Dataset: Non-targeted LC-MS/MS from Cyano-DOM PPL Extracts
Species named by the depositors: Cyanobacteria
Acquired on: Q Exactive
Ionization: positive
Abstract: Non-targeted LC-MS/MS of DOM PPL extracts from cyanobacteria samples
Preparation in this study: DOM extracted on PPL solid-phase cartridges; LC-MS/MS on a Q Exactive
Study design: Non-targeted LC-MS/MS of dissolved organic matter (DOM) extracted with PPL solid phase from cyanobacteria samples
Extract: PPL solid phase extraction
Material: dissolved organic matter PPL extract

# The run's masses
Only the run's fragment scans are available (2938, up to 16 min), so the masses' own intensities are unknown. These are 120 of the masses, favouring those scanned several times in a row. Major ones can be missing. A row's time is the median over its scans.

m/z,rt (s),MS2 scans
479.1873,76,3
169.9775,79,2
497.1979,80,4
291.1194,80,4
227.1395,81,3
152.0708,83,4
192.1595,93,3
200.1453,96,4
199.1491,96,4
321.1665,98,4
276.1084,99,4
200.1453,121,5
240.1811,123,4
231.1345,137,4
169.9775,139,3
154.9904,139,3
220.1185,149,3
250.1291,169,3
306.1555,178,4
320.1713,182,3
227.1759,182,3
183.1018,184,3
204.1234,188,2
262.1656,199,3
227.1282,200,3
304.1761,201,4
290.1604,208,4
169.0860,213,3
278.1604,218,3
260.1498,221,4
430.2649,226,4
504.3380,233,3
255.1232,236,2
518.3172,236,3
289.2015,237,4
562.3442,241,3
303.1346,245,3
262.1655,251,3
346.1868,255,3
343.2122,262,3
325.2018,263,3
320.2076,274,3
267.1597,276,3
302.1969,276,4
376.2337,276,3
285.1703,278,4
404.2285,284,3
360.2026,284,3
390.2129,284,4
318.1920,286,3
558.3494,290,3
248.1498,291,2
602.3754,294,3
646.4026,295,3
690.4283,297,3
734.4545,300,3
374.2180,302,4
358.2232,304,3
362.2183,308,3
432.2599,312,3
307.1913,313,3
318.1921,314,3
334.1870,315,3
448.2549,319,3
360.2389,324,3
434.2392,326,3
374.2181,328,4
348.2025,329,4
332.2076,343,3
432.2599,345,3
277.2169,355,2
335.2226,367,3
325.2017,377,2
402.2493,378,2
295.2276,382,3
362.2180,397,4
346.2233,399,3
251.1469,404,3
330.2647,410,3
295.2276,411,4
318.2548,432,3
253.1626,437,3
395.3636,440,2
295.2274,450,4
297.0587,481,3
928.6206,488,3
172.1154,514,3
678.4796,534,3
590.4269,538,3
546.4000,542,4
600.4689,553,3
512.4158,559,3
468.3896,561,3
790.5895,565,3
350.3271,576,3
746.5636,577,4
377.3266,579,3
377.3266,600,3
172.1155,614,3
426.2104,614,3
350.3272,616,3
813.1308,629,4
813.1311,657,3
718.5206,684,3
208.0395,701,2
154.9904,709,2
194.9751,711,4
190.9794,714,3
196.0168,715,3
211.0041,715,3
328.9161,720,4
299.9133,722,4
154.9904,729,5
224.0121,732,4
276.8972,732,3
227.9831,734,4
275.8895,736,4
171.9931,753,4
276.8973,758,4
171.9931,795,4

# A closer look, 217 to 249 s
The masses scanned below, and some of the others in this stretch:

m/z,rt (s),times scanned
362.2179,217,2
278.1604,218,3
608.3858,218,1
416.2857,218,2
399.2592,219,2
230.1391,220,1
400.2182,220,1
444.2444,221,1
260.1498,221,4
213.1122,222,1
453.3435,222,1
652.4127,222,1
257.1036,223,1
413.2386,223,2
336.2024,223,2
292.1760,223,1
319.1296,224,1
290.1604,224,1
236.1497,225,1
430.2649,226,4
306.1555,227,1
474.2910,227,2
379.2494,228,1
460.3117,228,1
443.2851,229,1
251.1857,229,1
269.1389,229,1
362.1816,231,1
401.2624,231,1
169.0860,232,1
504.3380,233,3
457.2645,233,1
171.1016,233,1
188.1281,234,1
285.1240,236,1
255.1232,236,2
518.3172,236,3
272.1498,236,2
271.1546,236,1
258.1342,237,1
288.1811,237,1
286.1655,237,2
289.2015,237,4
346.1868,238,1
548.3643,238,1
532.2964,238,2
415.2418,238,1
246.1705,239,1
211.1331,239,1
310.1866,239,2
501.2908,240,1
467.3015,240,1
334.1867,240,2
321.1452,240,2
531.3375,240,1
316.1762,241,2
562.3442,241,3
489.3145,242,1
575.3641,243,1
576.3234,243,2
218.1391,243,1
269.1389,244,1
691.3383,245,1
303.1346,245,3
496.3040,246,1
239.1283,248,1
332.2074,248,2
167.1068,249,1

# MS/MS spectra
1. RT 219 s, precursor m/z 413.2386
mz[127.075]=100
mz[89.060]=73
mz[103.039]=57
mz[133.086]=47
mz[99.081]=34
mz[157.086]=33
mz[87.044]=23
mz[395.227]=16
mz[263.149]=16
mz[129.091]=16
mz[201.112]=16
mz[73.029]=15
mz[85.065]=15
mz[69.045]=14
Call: The ion is C18H37O10+. Confidence 0.98.
Peaks: 395.227 = C18H35O9+ loss of H2O; 263.149 = C12H23O6+ loss of C6H14O4; 201.112 = C10H17O4+; 157.086 = C8H13O3+; 133.086 = C6H13O3+; 129.091 = C7H13O2+; 127.075 = C7H11O2+; 103.039 = C4H7O3+; 99.081 = C6H11O+; 89.060 = C4H9O2+; 87.044 = C4H7O2+; 85.065 = C5H9O+; 73.029 = C3H5O2+

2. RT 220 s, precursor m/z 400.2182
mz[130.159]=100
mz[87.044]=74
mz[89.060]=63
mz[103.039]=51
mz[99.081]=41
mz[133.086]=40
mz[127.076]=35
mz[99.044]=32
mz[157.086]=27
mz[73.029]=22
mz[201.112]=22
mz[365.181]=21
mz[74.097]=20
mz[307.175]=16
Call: Best ion formula, uncertain: C16H34NO10+. Confidence 0.75.
Peaks: 365.181 = C16H29O9+ loss of H2O + NH3; 307.175 = C14H27O7+ loss of C2H7NO3; 201.112 = C10H17O4+; 157.086 = C8H13O3+; 133.086 = C6H13O3+; 127.076 = C7H11O2+; 103.039 = C4H7O3+; 99.081 = C6H11O+; 99.044 = C5H7O2+; 89.060 = C4H9O2+; 87.044 = C4H7O2+; 73.029 = C3H5O2+

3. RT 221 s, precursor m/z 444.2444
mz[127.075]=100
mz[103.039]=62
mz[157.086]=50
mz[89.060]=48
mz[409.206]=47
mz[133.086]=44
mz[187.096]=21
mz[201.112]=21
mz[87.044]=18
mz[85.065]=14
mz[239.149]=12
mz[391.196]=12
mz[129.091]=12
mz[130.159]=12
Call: The ion is C18H38NO11+. Confidence 0.98. Class: Carboxylic acids and derivatives.
Peaks: 409.206 = C18H33O10+ loss of H2O + NH3; 391.196 = C18H31O9+ loss of 2 H2O + NH3; 239.149 = C10H23O6+; 201.112 = C10H17O4+; 187.096 = C9H15O4+; 157.086 = C8H13O3+; 133.086 = C6H13O3+; 129.091 = C7H13O2+; 127.075 = C7H11O2+; 103.039 = C4H7O3+; 89.060 = C4H9O2+; 87.044 = C4H7O2+; 85.065 = C5H9O+

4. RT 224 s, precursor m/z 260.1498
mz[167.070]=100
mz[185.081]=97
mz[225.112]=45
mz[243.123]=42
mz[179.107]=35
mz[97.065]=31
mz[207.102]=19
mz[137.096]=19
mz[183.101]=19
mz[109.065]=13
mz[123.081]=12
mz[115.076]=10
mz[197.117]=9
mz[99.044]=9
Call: Ion C12H22NO5+, likely [M+NH4]+ of C12H18O5; structure open. Confidence 0.96.
Peaks: 243.123 = C12H19O5+ loss of NH3; 225.112 = C12H17O4+ loss of H2O + NH3; 207.102 = C12H15O3+ loss of 2 H2O + NH3; 197.117 = C11H17O3+ loss of CH5NO2; 185.081 = C9H13O4+ loss of C3H9NO; 183.101 = C10H15O3+ loss of C2H7NO2; 179.107 = C11H15O2+; 167.070 = C9H11O3+; 137.096 = C9H13O+ loss of C3H9NO4; 123.081 = C8H11O+ loss of C4H11NO4; 115.076 = C6H11O2+ loss of C6H11NO3; 109.065 = C7H9O+ loss of C5H13NO4; 99.044 = C5H7O2+ loss of C7H15NO3; 97.065 = C6H9O+ loss of C6H13NO4

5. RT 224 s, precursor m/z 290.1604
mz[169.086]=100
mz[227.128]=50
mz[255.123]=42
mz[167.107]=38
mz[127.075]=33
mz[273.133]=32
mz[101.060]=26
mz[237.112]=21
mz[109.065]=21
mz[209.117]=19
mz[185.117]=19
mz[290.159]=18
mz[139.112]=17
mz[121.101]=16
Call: The ion is C13H24NO6+. Confidence 1.00.
Peaks: 290.159 = C13H24NO6+ precursor; 273.133 = C13H21O6+ loss of NH3; 255.123 = C13H19O5+ loss of H2O + NH3; 237.112 = C13H17O4+ loss of 2 H2O + NH3; 227.128 = C12H19O4+ loss of CH5NO2; 209.117 = C12H17O3+; 185.117 = C10H17O3+ loss of C3H7NO3; 169.086 = C9H13O3+ loss of C4H11NO3; 167.107 = C10H15O2+ loss of C3H9NO4; 139.112 = C9H15O+ loss of C4H9NO5; 127.075 = C7H11O2+ loss of C6H13NO4; 121.101 = C9H13+ loss of C4H11NO6; 109.065 = C7H9O+ loss of C6H15NO5; 101.060 = C5H9O2+ loss of C8H15NO4

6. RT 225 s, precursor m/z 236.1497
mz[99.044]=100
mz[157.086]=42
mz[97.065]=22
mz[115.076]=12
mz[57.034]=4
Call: The ion is C10H22NO5+. Confidence 0.99.
Peaks: 157.086 = C8H13O3+; 115.076 = C6H11O2+ loss of C4H11NO3; 99.044 = C5H7O2+; 97.065 = C6H9O+; 57.034 = C3H5O+ loss of C7H17NO4

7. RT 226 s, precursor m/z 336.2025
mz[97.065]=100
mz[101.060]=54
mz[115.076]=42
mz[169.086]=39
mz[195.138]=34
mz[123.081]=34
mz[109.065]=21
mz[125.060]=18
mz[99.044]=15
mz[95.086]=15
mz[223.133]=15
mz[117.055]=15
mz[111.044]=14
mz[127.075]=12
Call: Ion C15H30NO7+, likely [M+NH4]+ of C15H26O7; structure open. Confidence 0.85.
Peaks: 223.133 = C13H19O3+; 195.138 = C12H19O2+; 169.086 = C9H13O3+; 127.075 = C7H11O2+; 125.060 = C7H9O2+; 123.081 = C8H11O+; 117.055 = C5H9O3+; 115.076 = C6H11O2+; 111.044 = C6H7O2+; 109.065 = C7H9O+; 101.060 = C5H9O2+; 99.044 = C5H7O2+; 97.065 = C6H9O+; 95.086 = C7H11+

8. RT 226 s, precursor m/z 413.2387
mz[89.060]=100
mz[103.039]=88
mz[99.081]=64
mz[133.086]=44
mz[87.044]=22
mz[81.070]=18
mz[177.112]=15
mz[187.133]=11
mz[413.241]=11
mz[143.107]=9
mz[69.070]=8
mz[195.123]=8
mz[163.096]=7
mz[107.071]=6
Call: The ion is C18H37O10+. Confidence 0.98.
Peaks: 413.241 = C18H37O10+ precursor; 195.123 = C8H19O5+; 187.133 = C10H19O3+; 177.112 = C8H17O4+; 163.096 = C7H15O4+; 143.107 = C8H15O2+; 133.086 = C6H13O3+; 107.071 = C4H11O3+; 103.039 = C4H7O3+; 99.081 = C6H11O+; 89.060 = C4H9O2+; 87.044 = C4H7O2+; 81.070 = C6H9+; 69.070 = C5H9+

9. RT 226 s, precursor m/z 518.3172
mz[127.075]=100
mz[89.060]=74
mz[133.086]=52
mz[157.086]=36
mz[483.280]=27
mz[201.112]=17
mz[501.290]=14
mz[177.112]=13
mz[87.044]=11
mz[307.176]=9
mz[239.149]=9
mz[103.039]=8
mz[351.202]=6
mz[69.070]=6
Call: Ion C22H48NO12+, likely [M+NH4]+ of C22H44O12; structure open. Confidence 0.94.
Peaks: 501.290 = C22H45O12+ loss of NH3; 483.280 = C22H43O11+ loss of H2O + NH3; 239.149 = C10H23O6+; 201.112 = C10H17O4+; 177.112 = C8H17O4+; 157.086 = C8H13O3+; 133.086 = C6H13O3+; 127.075 = C7H11O2+; 103.039 = C4H7O3+; 89.060 = C4H9O2+; 87.044 = C4H7O2+; 69.070 = C5H9+

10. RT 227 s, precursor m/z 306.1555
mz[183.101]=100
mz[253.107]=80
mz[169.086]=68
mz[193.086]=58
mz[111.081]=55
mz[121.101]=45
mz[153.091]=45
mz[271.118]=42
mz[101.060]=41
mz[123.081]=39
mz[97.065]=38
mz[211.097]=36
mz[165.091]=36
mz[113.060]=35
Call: Ion C13H24NO7+, likely [M+NH4]+ of C13H20O7; structure open. Confidence 0.99.
Peaks: 271.118 = C13H19O6+ loss of H2O + NH3; 253.107 = C13H17O5+ loss of 2 H2O + NH3; 211.097 = C11H15O4+; 193.086 = C11H13O3+; 183.101 = C10H15O3+ loss of C3H9NO4; 169.086 = C9H13O3+ loss of C4H11NO4; 165.091 = C10H13O2+; 153.091 = C9H13O2+ loss of C4H11NO5; 123.081 = C8H11O+ loss of C5H13NO6; 121.101 = C9H13+ loss of C4H11NO7; 113.060 = C6H9O2+ loss of C7H15NO5; 111.081 = C7H11O+ loss of C6H13NO6; 101.060 = C5H9O2+; 97.065 = C6H9O+

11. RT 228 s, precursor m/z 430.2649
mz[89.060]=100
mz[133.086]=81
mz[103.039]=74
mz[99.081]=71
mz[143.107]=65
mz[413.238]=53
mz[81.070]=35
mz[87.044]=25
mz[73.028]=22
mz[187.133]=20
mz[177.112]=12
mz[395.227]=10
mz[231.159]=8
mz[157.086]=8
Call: Ion C18H40NO10+, likely [M+NH4]+ of C18H36O10; structure open. Confidence 0.94.
Peaks: 413.238 = C18H37O10+ loss of NH3; 395.227 = C18H35O9+ loss of H2O + NH3; 231.159 = C12H23O4+; 187.133 = C10H19O3+; 177.112 = C8H17O4+; 157.086 = C8H13O3+; 143.107 = C8H15O2+; 133.086 = C6H13O3+; 103.039 = C4H7O3+; 99.081 = C6H11O+; 89.060 = C4H9O2+; 87.044 = C4H7O2+; 81.070 = C6H9+; 73.028 = C3H5O2+

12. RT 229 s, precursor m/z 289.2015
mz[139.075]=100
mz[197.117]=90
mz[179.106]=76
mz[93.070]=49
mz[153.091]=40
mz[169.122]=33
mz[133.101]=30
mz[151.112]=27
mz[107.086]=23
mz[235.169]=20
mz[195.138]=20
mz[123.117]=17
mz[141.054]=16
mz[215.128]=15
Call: The ion is C15H29O5+. Confidence 0.94.
Peaks: 235.169 = C15H23O2+ loss of 3 H2O; 215.128 = C11H19O4+ loss of C4H10O; 195.138 = C12H19O2+; 169.122 = C10H17O2+ loss of C5H12O3; 153.091 = C9H13O2+; 151.112 = C10H15O+; 141.054 = C7H9O3+; 139.075 = C8H11O2+; 133.101 = C10H13+; 123.117 = C9H15+ loss of C6H14O5; 107.086 = C8H11+; 93.070 = C7H9+

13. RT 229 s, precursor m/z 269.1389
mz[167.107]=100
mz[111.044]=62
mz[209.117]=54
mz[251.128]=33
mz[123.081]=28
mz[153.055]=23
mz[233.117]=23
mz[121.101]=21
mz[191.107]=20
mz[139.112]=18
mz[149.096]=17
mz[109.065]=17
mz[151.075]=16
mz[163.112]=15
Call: The ion is C14H21O5+. This ion alone may not settle the call. Confidence 0.98.
Peaks: 251.128 = C14H19O4+ loss of H2O; 233.117 = C14H17O3+ loss of 2 H2O; 209.117 = C12H17O3+ loss of C2H4O2; 191.107 = C12H15O2+ loss of C2H6O3; 167.107 = C10H15O2+ loss of C4H6O3; 163.112 = C11H15O+ loss of C3H6O4; 153.055 = C8H9O3+ loss of C6H12O2; 151.075 = C9H11O2+ loss of C5H10O3; 149.096 = C10H13O+ loss of C4H8O4; 139.112 = C9H15O+ loss of C5H6O4; 123.081 = C8H11O+ loss of C6H10O4; 121.101 = C9H13+ loss of C5H8O5; 111.044 = C6H7O2+ loss of C8H14O3; 109.065 = C7H9O+ loss of C7H12O4

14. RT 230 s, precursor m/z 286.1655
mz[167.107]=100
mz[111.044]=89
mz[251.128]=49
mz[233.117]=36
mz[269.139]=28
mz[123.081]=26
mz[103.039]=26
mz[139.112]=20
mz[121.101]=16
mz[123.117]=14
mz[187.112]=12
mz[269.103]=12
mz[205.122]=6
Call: Ion C14H24NO5+, likely [M+NH4]+ of C14H20O5; structure open. Confidence 0.98.
Peaks: 269.139 = C14H21O5+ loss of NH3; 251.128 = C14H19O4+ loss of H2O + NH3; 233.117 = C14H17O3+ loss of 2 H2O + NH3; 205.122 = C13H17O2+; 187.112 = C13H15O+; 167.107 = C10H15O2+ loss of C4H9NO3; 139.112 = C9H15O+ loss of C5H9NO4; 123.117 = C9H15+ loss of C5H9NO5; 123.081 = C8H11O+ loss of C6H13NO4; 121.101 = C9H13+ loss of C5H11NO5; 111.044 = C6H7O2+ loss of C8H17NO3; 103.039 = C4H7O3+ loss of C10H17NO2

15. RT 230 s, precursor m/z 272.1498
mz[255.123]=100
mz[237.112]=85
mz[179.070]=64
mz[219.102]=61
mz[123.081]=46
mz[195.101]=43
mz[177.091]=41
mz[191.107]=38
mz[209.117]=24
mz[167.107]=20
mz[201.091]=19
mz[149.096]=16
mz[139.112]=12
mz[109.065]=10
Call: The ion is C13H22NO5+. Confidence 1.00.
Peaks: 255.123 = C13H19O5+ loss of NH3; 237.112 = C13H17O4+ loss of H2O + NH3; 219.102 = C13H15O3+ loss of 2 H2O + NH3; 209.117 = C12H17O3+ loss of CH5NO2; 201.091 = C13H13O2+; 195.101 = C11H15O3+ loss of C2H7NO2; 191.107 = C12H15O2+; 179.070 = C10H11O3+; 177.091 = C11H13O2+; 167.107 = C10H15O2+ loss of C3H7NO3; 149.096 = C10H13O+ loss of C3H9NO4; 139.112 = C9H15O+ loss of C4H7NO4; 123.081 = C8H11O+ loss of C5H11NO4; 109.065 = C7H9O+ loss of C6H13NO4

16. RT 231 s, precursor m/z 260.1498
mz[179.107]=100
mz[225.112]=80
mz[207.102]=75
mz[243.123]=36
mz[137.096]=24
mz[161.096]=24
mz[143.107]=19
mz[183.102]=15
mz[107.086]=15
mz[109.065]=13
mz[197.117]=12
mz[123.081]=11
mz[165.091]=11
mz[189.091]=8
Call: The ion is C12H22NO5+. Confidence 1.00.
Peaks: 243.123 = C12H19O5+ loss of NH3; 225.112 = C12H17O4+ loss of H2O + NH3; 207.102 = C12H15O3+ loss of 2 H2O + NH3; 197.117 = C11H17O3+ loss of CH5NO2; 189.091 = C12H13O2+; 183.102 = C10H15O3+ loss of C2H7NO2; 179.107 = C11H15O2+; 165.091 = C10H13O2+; 161.096 = C11H13O+; 143.107 = C8H15O2+ loss of C4H7NO3; 137.096 = C9H13O+ loss of C3H9NO4; 123.081 = C8H11O+ loss of C4H11NO4; 109.065 = C7H9O+ loss of C5H13NO4; 107.086 = C8H11+ loss of C4H11NO5

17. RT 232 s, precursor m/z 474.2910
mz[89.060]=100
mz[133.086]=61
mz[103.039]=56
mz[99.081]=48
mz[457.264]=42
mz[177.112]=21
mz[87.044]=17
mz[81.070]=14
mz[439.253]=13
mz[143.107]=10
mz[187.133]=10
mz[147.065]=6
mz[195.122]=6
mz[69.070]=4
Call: Ion C20H44NO11+, likely [M+NH4]+ of C20H40O11; structure open. Confidence 0.98.
Peaks: 457.264 = C20H41O11+ loss of NH3; 439.253 = C20H39O10+ loss of H2O + NH3; 195.122 = C8H19O5+; 187.133 = C10H19O3+; 177.112 = C8H17O4+; 147.065 = C6H11O4+; 143.107 = C8H15O2+; 133.086 = C6H13O3+; 103.039 = C4H7O3+; 99.081 = C6H11O+; 89.060 = C4H9O2+; 87.044 = C4H7O2+; 81.070 = C6H9+; 69.070 = C5H9+

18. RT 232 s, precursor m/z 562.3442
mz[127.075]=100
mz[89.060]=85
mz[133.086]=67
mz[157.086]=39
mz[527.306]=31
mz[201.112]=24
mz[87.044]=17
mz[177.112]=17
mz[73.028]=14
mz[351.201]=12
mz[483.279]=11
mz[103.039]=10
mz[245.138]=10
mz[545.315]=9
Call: Ion C24H52NO13+, likely [M+NH4]+ of C24H48O13; structure open. Confidence 0.90.
Peaks: 545.315 = C24H49O13+ loss of NH3; 527.306 = C24H47O12+ loss of H2O + NH3; 483.279 = C22H43O11+; 245.138 = C12H21O5+; 201.112 = C10H17O4+; 177.112 = C8H17O4+; 157.086 = C8H13O3+; 133.086 = C6H13O3+; 127.075 = C7H11O2+; 103.039 = C4H7O3+; 89.060 = C4H9O2+; 87.044 = C4H7O2+; 73.028 = C3H5O2+

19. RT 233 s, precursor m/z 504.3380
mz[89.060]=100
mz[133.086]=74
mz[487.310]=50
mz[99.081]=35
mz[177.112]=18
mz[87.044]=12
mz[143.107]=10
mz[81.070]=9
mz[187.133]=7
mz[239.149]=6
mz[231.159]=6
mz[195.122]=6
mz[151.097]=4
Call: Ion C22H50NO11+, likely [M+NH4]+ of C22H46O11; structure open. Confidence 1.00. Class: Organooxygen compounds.
Peaks: 487.310 = C22H47O11+ loss of NH3; 239.149 = C10H23O6+; 231.159 = C12H23O4+; 195.122 = C8H19O5+; 187.133 = C10H19O3+; 177.112 = C8H17O4+; 151.097 = C6H15O4+; 143.107 = C8H15O2+; 133.086 = C6H13O3+; 99.081 = C6H11O+; 89.060 = C4H9O2+; 87.044 = C4H7O2+; 81.070 = C6H9+

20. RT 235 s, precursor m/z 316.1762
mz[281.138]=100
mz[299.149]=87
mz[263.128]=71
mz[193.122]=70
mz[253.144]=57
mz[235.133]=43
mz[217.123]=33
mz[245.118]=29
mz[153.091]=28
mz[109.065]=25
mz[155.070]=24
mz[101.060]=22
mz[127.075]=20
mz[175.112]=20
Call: The ion is C15H26NO6+. Confidence 1.00.
Peaks: 299.149 = C15H23O6+ loss of NH3; 281.138 = C15H21O5+ loss of H2O + NH3; 263.128 = C15H19O4+ loss of 2 H2O + NH3; 253.144 = C14H21O4+ loss of CH5NO2; 245.118 = C15H17O3+; 235.133 = C14H19O3+; 217.123 = C14H17O2+; 193.122 = C12H17O2+ loss of C3H9NO4; 175.112 = C12H15O+; 155.070 = C8H11O3+ loss of C7H15NO3; 153.091 = C9H13O2+ loss of C6H13NO4; 127.075 = C7H11O2+ loss of C8H15NO4; 109.065 = C7H9O+; 101.060 = C5H9O2+

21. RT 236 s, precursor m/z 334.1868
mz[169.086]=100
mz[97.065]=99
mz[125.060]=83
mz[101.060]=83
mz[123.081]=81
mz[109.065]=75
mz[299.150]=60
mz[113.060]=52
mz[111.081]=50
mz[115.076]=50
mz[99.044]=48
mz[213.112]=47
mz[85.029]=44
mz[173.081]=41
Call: Ion C15H28NO7+, likely [M+NH4]+ of C15H24O7; structure open. Confidence 0.98.
Candidates for C15H24O7 [M+NH4]+, with the chance of each: 0.06 CC1(C)OCC(C2OC(C)(C)OC2C2OC(C)(C)OC2=O)O1; 0.04 CC1OC2(C)C(CC1O)OC1CC3OCOCC3OC1C2O; 0.90 none of these
Peaks: 299.150 = C15H23O6+ loss of H2O + NH3; 213.112 = C11H17O4+ loss of C4H11NO3; 173.081 = C8H13O4+ loss of C7H15NO3; 169.086 = C9H13O3+ loss of C6H15NO4; 125.060 = C7H9O2+; 123.081 = C8H11O+; 115.076 = C6H11O2+; 113.060 = C6H9O2+; 111.081 = C7H11O+; 109.065 = C7H9O+; 101.060 = C5H9O2+; 99.044 = C5H7O2+; 97.065 = C6H9O+; 85.029 = C4H5O2+

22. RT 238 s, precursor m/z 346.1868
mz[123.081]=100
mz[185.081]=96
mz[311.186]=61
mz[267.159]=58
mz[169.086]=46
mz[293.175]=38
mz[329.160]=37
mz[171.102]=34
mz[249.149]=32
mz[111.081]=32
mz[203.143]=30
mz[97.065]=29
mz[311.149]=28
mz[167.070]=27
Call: Ion C16H28NO7+, likely [M+NH4]+ of C16H24O7; structure open. Confidence 0.94.
Peaks: 329.160 = C16H25O7+ loss of NH3; 311.149 = C16H23O6+ loss of H2O + NH3; 267.159 = C15H23O4+ loss of CH5NO3; 249.149 = C15H21O3+; 203.143 = C14H19O+; 185.081 = C9H13O4+ loss of C7H15NO3; 171.102 = C9H15O3+ loss of C7H13NO4; 169.086 = C9H13O3+ loss of C7H15NO4; 167.070 = C9H11O3+ loss of C7H17NO4; 123.081 = C8H11O+; 111.081 = C7H11O+; 97.065 = C6H9O+

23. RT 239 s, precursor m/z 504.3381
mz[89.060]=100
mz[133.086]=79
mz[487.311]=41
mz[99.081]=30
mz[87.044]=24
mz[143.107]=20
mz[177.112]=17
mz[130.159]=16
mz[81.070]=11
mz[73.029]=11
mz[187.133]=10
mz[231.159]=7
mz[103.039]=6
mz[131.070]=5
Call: Ion C22H50NO11+, likely [M+NH4]+ of C22H46O11; structure open. Confidence 0.98.
Peaks: 487.311 = C22H47O11+ loss of NH3; 231.159 = C12H23O4+; 187.133 = C10H19O3+; 177.112 = C8H17O4+; 143.107 = C8H15O2+; 133.086 = C6H13O3+; 131.070 = C6H11O3+; 103.039 = C4H7O3+; 99.081 = C6H11O+; 89.060 = C4H9O2+; 87.044 = C4H7O2+; 81.070 = C6H9+; 73.029 = C3H5O2+

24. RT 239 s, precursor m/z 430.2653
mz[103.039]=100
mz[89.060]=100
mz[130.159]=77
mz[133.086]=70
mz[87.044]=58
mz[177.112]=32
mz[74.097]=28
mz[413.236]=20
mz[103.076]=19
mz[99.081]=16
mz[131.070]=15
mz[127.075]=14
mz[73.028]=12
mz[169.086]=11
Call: The ion is C18H40NO10+. Confidence 1.00.
Peaks: 177.112 = C8H17O4+; 169.086 = C9H13O3+; 133.086 = C6H13O3+; 131.070 = C6H11O3+; 127.075 = C7H11O2+; 103.076 = C5H11O2+; 103.039 = C4H7O3+; 99.081 = C6H11O+; 89.060 = C4H9O2+; 87.044 = C4H7O2+; 73.028 = C3H5O2+

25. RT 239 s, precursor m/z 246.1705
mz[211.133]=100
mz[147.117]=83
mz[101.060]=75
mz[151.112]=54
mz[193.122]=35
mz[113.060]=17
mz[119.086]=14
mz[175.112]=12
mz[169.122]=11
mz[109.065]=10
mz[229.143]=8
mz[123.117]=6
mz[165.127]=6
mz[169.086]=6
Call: The ion is C12H24NO4+. Confidence 1.00.
Peaks: 229.143 = C12H21O4+ loss of NH3; 211.133 = C12H19O3+ loss of H2O + NH3; 193.122 = C12H17O2+ loss of 2 H2O + NH3; 175.112 = C12H15O+; 169.122 = C10H17O2+ loss of C2H7NO2; 169.086 = C9H13O3+; 165.127 = C11H17O+; 151.112 = C10H15O+; 147.117 = C11H15+; 123.117 = C9H15+ loss of C3H9NO4; 119.086 = C9H11+; 113.060 = C6H9O2+ loss of C6H15NO2; 109.065 = C7H9O+; 101.060 = C5H9O2+ loss of C7H15NO2

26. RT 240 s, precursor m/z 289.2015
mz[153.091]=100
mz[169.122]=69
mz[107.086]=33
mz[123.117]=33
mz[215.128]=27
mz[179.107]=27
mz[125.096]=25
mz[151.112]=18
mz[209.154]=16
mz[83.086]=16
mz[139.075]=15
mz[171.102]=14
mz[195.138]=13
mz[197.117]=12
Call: Ion C15H29O5+, likely [M+H]+ of C15H28O5; structure open. Confidence 0.91.
Peaks: 215.128 = C11H19O4+ loss of C4H10O; 209.154 = C13H21O2+; 195.138 = C12H19O2+; 171.102 = C9H15O3+ loss of C6H14O2; 169.122 = C10H17O2+ loss of C5H12O3; 153.091 = C9H13O2+; 151.112 = C10H15O+; 139.075 = C8H11O2+; 125.096 = C8H13O+ loss of C7H16O4; 123.117 = C9H15+ loss of C6H14O5; 107.086 = C8H11+; 83.086 = C6H11+

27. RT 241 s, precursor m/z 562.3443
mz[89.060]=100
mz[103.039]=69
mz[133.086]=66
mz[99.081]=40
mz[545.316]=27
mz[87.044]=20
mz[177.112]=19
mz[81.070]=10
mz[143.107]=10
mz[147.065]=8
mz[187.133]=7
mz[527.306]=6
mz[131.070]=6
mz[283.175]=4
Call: Ion C24H52NO13+, likely [M+NH4]+ of C24H48O13; structure open. Confidence 1.00.
Peaks: 545.316 = C24H49O13+ loss of NH3; 527.306 = C24H47O12+ loss of H2O + NH3; 283.175 = C12H27O7+; 187.133 = C10H19O3+; 177.112 = C8H17O4+; 147.065 = C6H11O4+; 143.107 = C8H15O2+; 133.086 = C6H13O3+; 131.070 = C6H11O3+; 103.039 = C4H7O3+; 99.081 = C6H11O+; 89.060 = C4H9O2+; 87.044 = C4H7O2+; 81.070 = C6H9+

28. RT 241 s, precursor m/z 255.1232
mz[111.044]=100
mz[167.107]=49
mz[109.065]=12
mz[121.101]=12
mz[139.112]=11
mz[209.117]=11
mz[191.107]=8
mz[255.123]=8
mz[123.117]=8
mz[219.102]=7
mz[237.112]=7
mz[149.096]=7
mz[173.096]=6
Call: The ion is C13H19O5+. Confidence 0.99.
Peaks: 255.123 = C13H19O5+ precursor; 237.112 = C13H17O4+ loss of H2O; 219.102 = C13H15O3+ loss of 2 H2O; 209.117 = C12H17O3+ loss of CH2O2; 191.107 = C12H15O2+ loss of CH2O2 + H2O; 173.096 = C12H13O+; 167.107 = C10H15O2+ loss of C3H4O3; 149.096 = C10H13O+ loss of C3H6O4; 139.112 = C9H15O+ loss of C4H4O4; 123.117 = C9H15+ loss of C4H4O5; 121.101 = C9H13+ loss of C4H6O5; 111.044 = C6H7O2+ loss of C7H12O3; 109.065 = C7H9O+ loss of C6H10O4

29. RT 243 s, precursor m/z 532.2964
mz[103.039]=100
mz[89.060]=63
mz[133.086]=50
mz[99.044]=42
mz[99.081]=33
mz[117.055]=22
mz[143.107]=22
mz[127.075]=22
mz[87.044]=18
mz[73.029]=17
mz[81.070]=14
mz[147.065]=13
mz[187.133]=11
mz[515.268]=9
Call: Ion C22H46NO13+, likely [M+NH4]+ of C22H42O13; structure open. Confidence 0.98.
Candidates for C22H42O13 [M+NH4]+, with the chance of each: 0.10 O=C(O)CCOCCOCCOCCOCCOCCOCCOCCOCCOCCC(=O)O; 0.90 none of these
Peaks: 187.133 = C10H19O3+; 147.065 = C6H11O4+; 143.107 = C8H15O2+; 133.086 = C6H13O3+; 127.075 = C7H11O2+; 117.055 = C5H9O3+; 103.039 = C4H7O3+; 99.081 = C6H11O+; 99.044 = C5H7O2+; 89.060 = C4H9O2+; 87.044 = C4H7O2+; 81.070 = C6H9+; 73.029 = C3H5O2+

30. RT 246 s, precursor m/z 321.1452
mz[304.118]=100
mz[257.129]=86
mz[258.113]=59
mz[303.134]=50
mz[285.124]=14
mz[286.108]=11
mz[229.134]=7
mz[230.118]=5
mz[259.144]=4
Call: The ion is C16H21N2O5+. Confidence 1.00.
Peaks: 304.118 = C16H18NO5+ loss of NH3; 303.134 = C16H19N2O4+ loss of H2O; 286.108 = C16H16NO4+ loss of H2O + NH3; 285.124 = C16H17N2O3+ loss of 2 H2O; 259.144 = C15H19N2O2+ loss of CH2O3; 258.113 = C15H16NO3+ loss of CH5NO2; 257.129 = C15H17N2O2+ loss of CH2O2 + H2O; 230.118 = C14H16NO2+ loss of C2H5NO3; 229.134 = C14H17N2O+ loss of C2H4O4

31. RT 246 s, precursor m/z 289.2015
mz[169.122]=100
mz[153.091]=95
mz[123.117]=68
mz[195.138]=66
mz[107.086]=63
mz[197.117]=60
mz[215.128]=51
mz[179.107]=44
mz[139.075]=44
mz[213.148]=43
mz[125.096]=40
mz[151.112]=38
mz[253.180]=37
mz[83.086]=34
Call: Ion C15H29O5+, likely [M+H]+ of C15H28O5; structure open. Confidence 0.91.
Peaks: 253.180 = C15H25O3+ loss of 2 H2O; 215.128 = C11H19O4+ loss of C4H10O; 213.148 = C12H21O3+ loss of C3H8O2; 195.138 = C12H19O2+; 169.122 = C10H17O2+ loss of C5H12O3; 153.091 = C9H13O2+; 151.112 = C10H15O+; 139.075 = C8H11O2+; 125.096 = C8H13O+ loss of C7H16O4; 123.117 = C9H15+ loss of C6H14O5; 107.086 = C8H11+; 83.086 = C6H11+

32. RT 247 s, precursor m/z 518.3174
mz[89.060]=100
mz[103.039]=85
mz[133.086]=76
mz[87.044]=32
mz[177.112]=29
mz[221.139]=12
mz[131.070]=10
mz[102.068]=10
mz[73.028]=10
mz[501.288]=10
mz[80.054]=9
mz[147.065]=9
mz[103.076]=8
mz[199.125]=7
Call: Ion C22H48NO12+, likely [M+NH4]+ of C22H44O12; structure open. Confidence 0.90.
Candidates for C22H44O12 [M+NH4]+, with the chance of each: 0.20 CCOC(=O)COCCOCCOCCOCCOCCOCCOCCOCCOCCO (in silico); 0.03 COC(=O)CCOCCOCCOCCOCCOCCOCCOCCOCCOCCO; 0.77 none of these
Peaks: 221.139 = C10H21O5+; 177.112 = C8H17O4+; 147.065 = C6H11O4+; 133.086 = C6H13O3+; 131.070 = C6H11O3+; 103.076 = C5H11O2+; 103.039 = C4H7O3+; 89.060 = C4H9O2+; 87.044 = C4H7O2+; 73.028 = C3H5O2+

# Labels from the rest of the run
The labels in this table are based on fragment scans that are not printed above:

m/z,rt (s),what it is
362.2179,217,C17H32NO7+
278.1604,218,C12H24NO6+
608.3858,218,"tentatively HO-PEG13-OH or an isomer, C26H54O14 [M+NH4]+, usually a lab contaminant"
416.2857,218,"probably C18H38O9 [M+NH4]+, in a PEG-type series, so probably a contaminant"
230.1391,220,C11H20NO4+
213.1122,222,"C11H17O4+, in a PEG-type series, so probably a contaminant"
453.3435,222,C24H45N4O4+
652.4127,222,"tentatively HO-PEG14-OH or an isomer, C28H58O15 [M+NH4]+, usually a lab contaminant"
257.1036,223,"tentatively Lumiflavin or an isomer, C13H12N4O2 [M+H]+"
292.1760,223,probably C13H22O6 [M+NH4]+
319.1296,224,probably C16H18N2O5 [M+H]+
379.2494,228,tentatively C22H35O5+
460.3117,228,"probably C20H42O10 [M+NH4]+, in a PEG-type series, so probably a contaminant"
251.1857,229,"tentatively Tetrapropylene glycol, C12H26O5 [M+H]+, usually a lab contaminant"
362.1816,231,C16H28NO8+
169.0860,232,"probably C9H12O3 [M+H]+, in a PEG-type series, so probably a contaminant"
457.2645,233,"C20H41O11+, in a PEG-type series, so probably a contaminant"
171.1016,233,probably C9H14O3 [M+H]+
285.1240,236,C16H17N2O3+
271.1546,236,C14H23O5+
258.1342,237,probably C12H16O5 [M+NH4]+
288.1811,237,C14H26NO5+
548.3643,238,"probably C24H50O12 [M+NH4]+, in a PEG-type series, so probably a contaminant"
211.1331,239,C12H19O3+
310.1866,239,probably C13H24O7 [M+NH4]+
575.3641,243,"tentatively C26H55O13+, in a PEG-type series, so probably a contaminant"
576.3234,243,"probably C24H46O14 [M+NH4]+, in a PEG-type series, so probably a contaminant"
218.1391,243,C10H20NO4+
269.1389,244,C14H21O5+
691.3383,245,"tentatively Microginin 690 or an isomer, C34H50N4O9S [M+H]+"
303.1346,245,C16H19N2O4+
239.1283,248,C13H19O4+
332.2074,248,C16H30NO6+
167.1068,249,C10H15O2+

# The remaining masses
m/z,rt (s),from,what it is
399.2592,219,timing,"probably [M+H]+ of the molecule that gives 416.2857 (C18H38O9), in a PEG-type series, so probably a contaminant"
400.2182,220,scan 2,"tentatively C16H34NO10+, in a PEG-type series, so probably a contaminant"
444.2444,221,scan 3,"C18H38NO11+, in a PEG-type series, so probably a contaminant"
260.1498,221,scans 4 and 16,probably C12H18O5 [M+NH4]+
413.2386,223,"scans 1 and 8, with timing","probably [M+H]+ of the molecule that gives 430.2649 (C18H36O10), in a PEG-type series, so probably a contaminant"
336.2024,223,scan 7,probably C15H26O7 [M+NH4]+
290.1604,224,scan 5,C13H24NO6+
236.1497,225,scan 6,C10H22NO5+
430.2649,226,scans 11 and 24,"probably C18H36O10 [M+NH4]+, in a PEG-type series, so probably a contaminant"
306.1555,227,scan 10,probably C13H20O7 [M+NH4]+
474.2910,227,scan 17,"probably C20H40O11 [M+NH4]+, in a PEG-type series, so probably a contaminant"
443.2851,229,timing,"probably [M+H]+ of the molecule that gives 460.3117 (C20H42O10), in a PEG-type series, so probably a contaminant"
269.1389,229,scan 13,probably C14H21O5+
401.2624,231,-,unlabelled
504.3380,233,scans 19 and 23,"probably C22H46O11 [M+NH4]+, in a PEG-type series, so probably a contaminant"
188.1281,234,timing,probably [M+NH4]+ of the molecule that gives 171.1016 (C9H14O3)
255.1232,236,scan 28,C13H19O5+
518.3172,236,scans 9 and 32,"probably C22H44O12 [M+NH4]+, in a PEG-type series, so probably a contaminant"
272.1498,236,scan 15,C13H22NO5+
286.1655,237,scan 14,probably C14H20O5 [M+NH4]+
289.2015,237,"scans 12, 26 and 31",probably C15H28O5 [M+H]+
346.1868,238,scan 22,probably C16H24O7 [M+NH4]+
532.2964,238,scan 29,"probably C22H42O13 [M+NH4]+, in a PEG-type series, so probably a contaminant"
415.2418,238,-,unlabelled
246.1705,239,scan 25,C12H24NO4+
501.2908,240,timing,"probably [M+H]+ of the molecule that gives 518.3172 (C22H44O12), in a PEG-type series, so probably a contaminant"
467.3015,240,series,"likely an ethoxylated polymer, one of a series 44.026 Da apart in neutral mass"
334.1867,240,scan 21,probably C15H24O7 [M+NH4]+
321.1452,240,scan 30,C16H21N2O5+
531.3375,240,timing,"probably [M+H]+ of the molecule that gives 548.3643 (C24H50O12), in a PEG-type series, so probably a contaminant"
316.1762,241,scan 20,C15H26NO6+
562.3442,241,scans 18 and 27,"probably C24H48O13 [M+NH4]+, in a PEG-type series, so probably a contaminant"
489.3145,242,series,"likely an ethoxylated polymer, one of a series 44.026 Da apart in neutral mass"
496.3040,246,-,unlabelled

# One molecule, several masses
- At 218 s, 2 masses probably come from one molecule, C18H38O9, in a PEG-type series, so probably a contaminant: 416.2857 [M+NH4]+ and 399.2592 [M+H]+.
- At 226 s, 2 masses probably come from one molecule, C18H36O10, in a PEG-type series, so probably a contaminant: 430.2649 [M+NH4]+ and 413.2386 [M+H]+.
- At 228 s, 2 masses probably come from one molecule, C20H42O10, in a PEG-type series, so probably a contaminant: 460.3117 [M+NH4]+ and 443.2851 [M+H]+.
- At 233 s, 2 masses probably come from one molecule, C9H14O3: 171.1016 [M+H]+ and 188.1281 [M+NH4]+.
- At 236 s, 2 masses probably come from one molecule, C22H44O12, in a PEG-type series, so probably a contaminant: 518.3172 [M+NH4]+ and 501.2908 [M+H]+.
- At 238 s, 2 masses probably come from one molecule, C24H50O12, in a PEG-type series, so probably a contaminant: 548.3643 [M+NH4]+ and 531.3375 [M+H]+.